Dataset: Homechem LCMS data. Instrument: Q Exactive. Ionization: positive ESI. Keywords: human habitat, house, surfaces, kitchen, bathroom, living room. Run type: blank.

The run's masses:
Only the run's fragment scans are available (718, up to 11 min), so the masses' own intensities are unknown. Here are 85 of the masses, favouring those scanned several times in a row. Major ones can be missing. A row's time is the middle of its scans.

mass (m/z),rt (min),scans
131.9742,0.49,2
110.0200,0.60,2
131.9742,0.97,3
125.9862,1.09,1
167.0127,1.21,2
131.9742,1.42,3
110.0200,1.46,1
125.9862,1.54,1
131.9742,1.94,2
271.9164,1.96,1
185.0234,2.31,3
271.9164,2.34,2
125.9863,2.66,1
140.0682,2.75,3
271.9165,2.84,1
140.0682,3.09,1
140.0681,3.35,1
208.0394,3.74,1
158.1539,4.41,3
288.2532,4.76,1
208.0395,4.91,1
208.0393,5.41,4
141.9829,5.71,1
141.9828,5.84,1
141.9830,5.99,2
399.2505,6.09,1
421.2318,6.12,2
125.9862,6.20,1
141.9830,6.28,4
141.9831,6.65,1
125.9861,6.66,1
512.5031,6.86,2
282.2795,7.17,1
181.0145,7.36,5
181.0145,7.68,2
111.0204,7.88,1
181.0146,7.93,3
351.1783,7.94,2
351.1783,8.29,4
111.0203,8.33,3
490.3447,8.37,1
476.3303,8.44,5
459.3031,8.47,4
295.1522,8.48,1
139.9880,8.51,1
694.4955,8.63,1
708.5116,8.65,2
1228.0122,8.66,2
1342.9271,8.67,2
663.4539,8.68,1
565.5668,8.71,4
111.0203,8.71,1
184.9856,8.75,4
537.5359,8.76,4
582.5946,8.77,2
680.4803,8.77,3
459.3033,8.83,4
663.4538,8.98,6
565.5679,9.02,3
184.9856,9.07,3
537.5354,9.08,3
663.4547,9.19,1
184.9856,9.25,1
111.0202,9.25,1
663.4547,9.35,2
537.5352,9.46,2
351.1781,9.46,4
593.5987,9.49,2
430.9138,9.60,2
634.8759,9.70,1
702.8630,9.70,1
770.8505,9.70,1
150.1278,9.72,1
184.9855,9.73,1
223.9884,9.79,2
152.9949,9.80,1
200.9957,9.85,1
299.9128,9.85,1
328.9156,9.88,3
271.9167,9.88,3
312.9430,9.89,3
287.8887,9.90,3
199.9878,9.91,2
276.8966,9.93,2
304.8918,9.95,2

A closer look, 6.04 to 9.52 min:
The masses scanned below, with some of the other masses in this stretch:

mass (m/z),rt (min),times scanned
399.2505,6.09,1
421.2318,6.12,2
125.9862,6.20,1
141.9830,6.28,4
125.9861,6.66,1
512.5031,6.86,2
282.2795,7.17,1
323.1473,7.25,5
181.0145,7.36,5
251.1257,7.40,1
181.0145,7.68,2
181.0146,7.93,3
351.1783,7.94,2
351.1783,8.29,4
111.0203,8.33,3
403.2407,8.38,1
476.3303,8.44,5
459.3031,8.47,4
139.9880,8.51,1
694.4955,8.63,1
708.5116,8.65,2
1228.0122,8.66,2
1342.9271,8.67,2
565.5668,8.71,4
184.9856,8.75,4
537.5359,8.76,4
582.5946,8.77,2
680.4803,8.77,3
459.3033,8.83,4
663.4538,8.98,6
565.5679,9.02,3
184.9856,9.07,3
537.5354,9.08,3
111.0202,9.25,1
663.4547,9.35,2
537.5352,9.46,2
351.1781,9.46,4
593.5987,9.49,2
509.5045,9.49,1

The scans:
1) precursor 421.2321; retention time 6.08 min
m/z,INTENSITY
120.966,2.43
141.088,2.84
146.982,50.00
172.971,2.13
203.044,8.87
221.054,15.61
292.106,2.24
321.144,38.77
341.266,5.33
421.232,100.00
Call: Ion C18H39NaO7P+, likely [M+Na]+ of C18H39O7P; structure open. Estimated probability 0.99.
Chance of each structure for C18H39O7P [M+Na]+: 0.17 Tri(butoxyethyl)phosphate, CCCCOCCOP(=O)(OCCOCCCC)OCCOCCCC; 0.83 none of these
Peak formulas, by exact mass: 421.232 precursor; 341.266 C18H38NaO4+ loss of HPO3; 321.144 C12H27NaO6P+ loss of C6H12O; 221.054 C6H15NaO5P+; 203.044 C6H13NaO4P+; 146.982 C2H5NaO4P+; 141.088 C6H14NaO2+

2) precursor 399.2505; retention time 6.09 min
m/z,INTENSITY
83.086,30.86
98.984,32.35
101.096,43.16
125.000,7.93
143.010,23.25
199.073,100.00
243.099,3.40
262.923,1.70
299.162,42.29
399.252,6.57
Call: Elutes with scan 1, and together they fit one molecule, C18H39O7P, as [M+Na]+ there and [M+H]+ here. [M+H]+, C18H39O7P, CCCCOCCOP(=O)(OCCOCCCC)OCCOCCCC, Tri(butoxyethyl)phosphate [level 2].
Peak formulas, by exact mass: 399.252 precursor; 299.162 C12H28O6P+ loss of C6H12O; 243.099 C8H20O6P+ loss of C10H20O; 199.073 C6H16O5P+; 143.010 C2H8O5P+; 125.000 C2H6O4P+; 101.096 C6H13O+; 98.984 H4O4P+; 83.086 C6H11+

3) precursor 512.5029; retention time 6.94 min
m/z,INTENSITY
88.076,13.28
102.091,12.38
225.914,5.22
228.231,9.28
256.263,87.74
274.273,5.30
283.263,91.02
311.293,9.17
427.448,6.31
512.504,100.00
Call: Composition C32H66NO3+; not identified further. Estimated probability 0.99.
Peak formulas, by exact mass: 512.504 precursor; 311.293 C20H39O2+; 283.263 C18H35O2+; 274.273 C16H36NO2+; 256.263 C16H34NO+; 228.231 C14H30NO+; 102.091 C5H12NO+; 88.076 C4H10NO+

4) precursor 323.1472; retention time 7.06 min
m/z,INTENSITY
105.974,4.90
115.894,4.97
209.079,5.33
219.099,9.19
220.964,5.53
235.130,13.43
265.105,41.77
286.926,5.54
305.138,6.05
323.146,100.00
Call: Ion C15H24NaO6+, likely [M+Na]+ of C15H24O6; structure open. Estimated probability 0.93.
Peak formulas, by exact mass: 323.146 precursor; 265.105 C12H18NaO5+ loss of C3H6O; 235.130 C12H20NaO3+ loss of C3H4O3; 219.099 C11H16NaO3+ loss of C4H8O3; 209.079 C9H14NaO4+ loss of C6H10O2

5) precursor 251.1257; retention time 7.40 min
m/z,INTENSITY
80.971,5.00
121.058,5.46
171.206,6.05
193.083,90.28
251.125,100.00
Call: Composition C12H20NaO4+; not identified further. Estimated probability 0.92.
Peak formulas, by exact mass: 251.125 precursor; 193.083 C9H14NaO3+ loss of C3H6O

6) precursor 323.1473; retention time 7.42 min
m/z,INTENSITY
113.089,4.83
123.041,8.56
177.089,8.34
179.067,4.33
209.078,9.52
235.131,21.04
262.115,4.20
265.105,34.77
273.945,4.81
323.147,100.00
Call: Ion C15H24NaO6+, likely [M+Na]+ of C15H24O6; structure open. Estimated probability 0.96.
Peak formulas, by exact mass: 323.147 precursor; 265.105 C12H18NaO5+ loss of C3H6O; 235.131 C12H20NaO3+ loss of C3H4O3; 209.078 C9H14NaO4+ loss of C6H10O2; 179.067 C8H12NaO3+ loss of C7H12O3; 177.089 C9H14NaO2+ loss of C6H10O4; 123.041 C5H8NaO2+

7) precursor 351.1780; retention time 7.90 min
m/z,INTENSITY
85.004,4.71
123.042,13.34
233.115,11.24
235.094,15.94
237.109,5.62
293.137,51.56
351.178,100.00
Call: Ion C17H28NaO6+, likely [M+Na]+ of C17H28O6; structure open. Estimated probability 0.84.
Peak formulas, by exact mass: 351.178 precursor; 237.109 C11H18NaO4+ loss of C6H10O2; 235.094 C11H16NaO4+ loss of C6H12O2; 233.115 C12H18NaO3+ loss of C5H10O3; 123.042 C5H8NaO2+

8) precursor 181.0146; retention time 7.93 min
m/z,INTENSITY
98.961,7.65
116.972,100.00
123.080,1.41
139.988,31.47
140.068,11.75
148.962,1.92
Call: Likely inorganic or metal-containing ion. Estimated probability 0.80.

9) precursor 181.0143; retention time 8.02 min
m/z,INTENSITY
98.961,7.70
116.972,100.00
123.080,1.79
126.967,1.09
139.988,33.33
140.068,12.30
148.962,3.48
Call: Likely inorganic or metal-containing ion. Estimated probability 0.80.

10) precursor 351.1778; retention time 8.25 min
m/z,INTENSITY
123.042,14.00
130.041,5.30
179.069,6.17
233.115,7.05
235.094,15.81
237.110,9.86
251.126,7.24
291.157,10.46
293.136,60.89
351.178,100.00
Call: Ion C17H28NaO6+, likely [M+Na]+ of C17H28O6; structure open. Estimated probability 0.85.
Peak formulas, by exact mass: 351.178 precursor; 293.136 C14H22NaO5+ loss of C3H6O; 291.157 C15H24NaO4+ loss of C2H4O2; 251.126 C12H20NaO4+ loss of C5H8O2; 237.110 C11H18NaO4+ loss of C6H10O2; 235.094 C11H16NaO4+ loss of C6H12O2; 233.115 C12H18NaO3+ loss of C5H10O3; 179.069 C8H12NaO3+ loss of C9H16O3; 123.042 C5H8NaO2+

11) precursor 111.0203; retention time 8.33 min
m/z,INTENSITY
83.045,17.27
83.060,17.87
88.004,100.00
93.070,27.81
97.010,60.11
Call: Tentative composition C2H8O3P+. A better scan would help confirm this.

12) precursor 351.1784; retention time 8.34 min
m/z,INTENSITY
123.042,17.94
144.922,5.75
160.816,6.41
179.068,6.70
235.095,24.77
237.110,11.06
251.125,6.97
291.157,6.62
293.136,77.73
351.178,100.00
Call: Ion C17H28NaO6+, likely [M+Na]+ of C17H28O6; structure open. Estimated probability 0.84.
Peak formulas, by exact mass: 351.178 precursor; 293.136 C14H22NaO5+ loss of C3H6O; 291.157 C15H24NaO4+ loss of C2H4O2; 251.125 C12H20NaO4+ loss of C5H8O2; 237.110 C11H18NaO4+ loss of C6H10O2; 235.095 C11H16NaO4+ loss of C6H12O2; 179.068 C8H12NaO3+ loss of C9H16O3; 123.042 C5H8NaO2+

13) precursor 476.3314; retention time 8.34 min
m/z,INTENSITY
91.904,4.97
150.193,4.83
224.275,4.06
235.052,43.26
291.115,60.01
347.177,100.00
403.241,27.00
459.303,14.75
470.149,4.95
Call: [M+NH4]+ of C28H43O3P; best candidate, uncertain: bis(2,4-ditert-butylphenyl) hydrogen phosphite, CC(C)(C)c1ccc(OP(O)Oc2ccc(C(C)(C)C)cc2C(C)(C)C)c(C(C)(C)C)c1. Estimated probability 0.56. Likely class: Benzene and substituted derivatives.
Chance of each structure for C28H43O3P [M+NH4]+: 0.56 bis(2,4-ditert-butylphenyl) hydrogen phosphite, CC(C)(C)c1ccc(OP(O)Oc2ccc(C(C)(C)C)cc2C(C)(C)C)c(C(C)(C)C)c1; 0.44 none of these
Peak formulas, by exact mass: 459.303 C28H44O3P+ loss of NH3; 403.241 C24H36O3P+ loss of C4H11N; 347.177 C20H28O3P+ loss of C8H19N; 291.115 C16H20O3P+ loss of C12H27N; 235.052 C12H12O3P+

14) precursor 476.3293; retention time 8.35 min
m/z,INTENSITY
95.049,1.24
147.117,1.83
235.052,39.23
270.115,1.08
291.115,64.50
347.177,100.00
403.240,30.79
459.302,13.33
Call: [M+NH4]+ of C28H43O3P; best candidate, uncertain: bis(2,4-ditert-butylphenyl) hydrogen phosphite, CC(C)(C)c1ccc(OP(O)Oc2ccc(C(C)(C)C)cc2C(C)(C)C)c(C(C)(C)C)c1. Estimated probability 0.57. Likely class: Benzene and substituted derivatives.
Chance of each structure for C28H43O3P [M+NH4]+: 0.57 bis(2,4-ditert-butylphenyl) hydrogen phosphite, CC(C)(C)c1ccc(OP(O)Oc2ccc(C(C)(C)C)cc2C(C)(C)C)c(C(C)(C)C)c1; 0.43 none of these
Peak formulas, by exact mass: 459.302 C28H44O3P+ loss of NH3; 403.240 C24H36O3P+ loss of C4H11N; 347.177 C20H28O3P+ loss of C8H19N; 291.115 C16H20O3P+ loss of C12H27N; 235.052 C12H12O3P+

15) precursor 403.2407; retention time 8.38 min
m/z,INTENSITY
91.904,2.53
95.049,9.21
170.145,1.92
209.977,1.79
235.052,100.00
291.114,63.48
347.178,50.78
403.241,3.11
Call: Ion C24H36O3P+, likely [M+H]+ of C24H35O3P; structure open. Estimated probability 0.96. Likely class: Benzene and substituted derivatives.
Chance of each structure for C24H35O3P [M+H]+: 0.12 CC(C)(C)c1ccc(OP(O)Oc2ccc(C(C)(C)C)cc2C(C)(C)C)cc1; 0.09 CC(C)(C)c1ccc(OP(O)Oc2ccccc2C(C)(C)C)c(C(C)(C)C)c1; 0.04 CCCCOP(Oc1ccc(C(C)(C)C)cc1)Oc1ccc(C(C)(C)C)cc1 (in silico); 0.75 none of these
Peak formulas, by exact mass: 403.241 precursor; 347.178 C20H28O3P+ loss of C4H8; 291.114 C16H20O3P+ loss of C8H16; 235.052 C12H12O3P+ loss of C12H24

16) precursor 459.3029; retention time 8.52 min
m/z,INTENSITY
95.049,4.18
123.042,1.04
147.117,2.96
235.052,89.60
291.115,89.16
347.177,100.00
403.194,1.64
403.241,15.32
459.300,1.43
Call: Comes out with scan 13, and the two masses fit one molecule, C28H43O3P, as [M+NH4]+ there and [M+H]+ here. The ion is then C28H44O3P+.
Peak formulas, by exact mass: 459.300 precursor; 403.241 C24H36O3P+ loss of C4H8; 347.177 C20H28O3P+ loss of C8H16; 291.115 C16H20O3P+ loss of C12H24; 235.052 C12H12O3P+

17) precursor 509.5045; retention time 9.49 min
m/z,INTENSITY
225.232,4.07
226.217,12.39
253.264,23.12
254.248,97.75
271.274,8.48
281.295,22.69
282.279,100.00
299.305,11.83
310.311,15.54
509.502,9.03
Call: Ion C32H65N2O2+, likely [M+H]+ of C32H64N2O2; structure open. Estimated probability 0.94.
Chance of each structure for C32H64N2O2 [M+H]+: 0.50 N-[2-(tetradecanoylamino)ethyl]hexadecanamide, CCCCCCCCCCCCCCCC(=O)NCCNC(=O)CCCCCCCCCCCCC; 0.50 none of these
Peak formulas, by exact mass: 509.502 precursor; 310.311 C20H40NO+ loss of C12H25NO; 299.305 C18H39N2O+; 282.279 C18H36NO+; 281.295 C18H37N2+; 271.274 C16H35N2O+; 254.248 C16H32NO+; 253.264 C16H33N2+; 226.217 C14H28NO+; 225.232 C14H29N2+

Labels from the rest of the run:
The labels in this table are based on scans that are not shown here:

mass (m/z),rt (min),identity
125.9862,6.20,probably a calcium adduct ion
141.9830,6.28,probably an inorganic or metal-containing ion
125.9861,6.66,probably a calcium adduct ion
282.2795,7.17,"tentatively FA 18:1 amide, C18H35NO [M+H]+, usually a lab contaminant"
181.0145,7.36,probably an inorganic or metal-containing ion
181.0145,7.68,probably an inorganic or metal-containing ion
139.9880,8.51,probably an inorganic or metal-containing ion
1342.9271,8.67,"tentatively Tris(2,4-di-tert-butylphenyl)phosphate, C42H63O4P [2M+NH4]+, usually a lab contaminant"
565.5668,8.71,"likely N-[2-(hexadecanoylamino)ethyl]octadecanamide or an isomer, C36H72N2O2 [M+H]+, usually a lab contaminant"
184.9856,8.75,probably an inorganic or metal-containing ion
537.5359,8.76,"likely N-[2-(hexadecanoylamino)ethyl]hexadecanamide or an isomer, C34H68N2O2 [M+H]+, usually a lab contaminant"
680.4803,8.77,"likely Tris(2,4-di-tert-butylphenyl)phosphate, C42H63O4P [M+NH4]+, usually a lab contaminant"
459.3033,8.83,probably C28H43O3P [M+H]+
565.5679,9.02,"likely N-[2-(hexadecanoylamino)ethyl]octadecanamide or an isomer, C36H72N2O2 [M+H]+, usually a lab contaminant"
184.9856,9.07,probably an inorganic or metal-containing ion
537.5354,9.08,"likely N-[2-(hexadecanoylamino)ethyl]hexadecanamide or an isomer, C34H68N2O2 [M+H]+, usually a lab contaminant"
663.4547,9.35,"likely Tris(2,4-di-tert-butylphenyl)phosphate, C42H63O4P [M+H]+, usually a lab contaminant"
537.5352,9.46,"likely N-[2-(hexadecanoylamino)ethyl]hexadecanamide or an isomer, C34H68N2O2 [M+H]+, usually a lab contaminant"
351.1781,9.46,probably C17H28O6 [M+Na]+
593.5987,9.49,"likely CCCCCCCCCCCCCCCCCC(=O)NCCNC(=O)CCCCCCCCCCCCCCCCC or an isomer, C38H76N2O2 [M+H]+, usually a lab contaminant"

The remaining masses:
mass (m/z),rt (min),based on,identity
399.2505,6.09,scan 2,"putatively Tri(butoxyethyl)phosphate, C18H39O7P [M+H]+, usually a lab contaminant"
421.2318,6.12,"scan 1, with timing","probably [M+Na]+ of the molecule that gives 399.2505 (putatively Tri(butoxyethyl)phosphate), usually a lab contaminant"
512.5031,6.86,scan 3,C32H66NO3+
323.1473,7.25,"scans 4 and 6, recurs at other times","probably C15H24O6 [M+Na]+ (perhaps background, or a peak's tail)"
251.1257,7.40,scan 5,C12H20NaO4+
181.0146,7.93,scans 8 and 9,probably an inorganic or metal-containing ion
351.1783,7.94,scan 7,probably C17H28O6 [M+Na]+
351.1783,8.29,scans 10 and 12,probably C17H28O6 [M+Na]+
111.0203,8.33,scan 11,tentatively C2H8O3P+
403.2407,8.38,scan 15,probably C24H35O3P [M+H]+
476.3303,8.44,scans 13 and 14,"tentatively bis(2,4-ditert-butylphenyl) hydrogen phosphite, C28H43O3P [M+NH4]+, usually a lab contaminant"
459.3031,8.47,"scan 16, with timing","probably [M+H]+ of the molecule that gives 476.3303 (C28H43O3P), usually a lab contaminant"
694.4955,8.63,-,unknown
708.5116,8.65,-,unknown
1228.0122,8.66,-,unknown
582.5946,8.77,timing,"probably [M+NH4]+ of the molecule that gives 565.5668 (likely N-[2-(hexadecanoylamino)ethyl]octadecanamide or an isomer), usually a lab contaminant"
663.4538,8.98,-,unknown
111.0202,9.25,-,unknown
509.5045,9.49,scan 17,probably C32H64N2O2 [M+H]+

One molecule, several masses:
- At 6.09 min, 2 masses probably come from one molecule, putatively Tri(butoxyethyl)phosphate (C18H39O7P), usually a lab contaminant: 399.2505 [M+H]+ and 421.2318 [M+Na]+.
- At 8.44 min, 2 masses probably come from one molecule, tentatively bis(2,4-ditert-butylphenyl) hydrogen phosphite (C28H43O3P), usually a lab contaminant: 476.3303 [M+NH4]+ and 459.3031 [M+H]+.
- At 8.71 min, 2 masses probably come from one molecule, likely N-[2-(hexadecanoylamino)ethyl]octadecanamide or an isomer (C36H72N2O2), usually a lab contaminant: 565.5668 [M+H]+ and 582.5946 [M+NH4]+.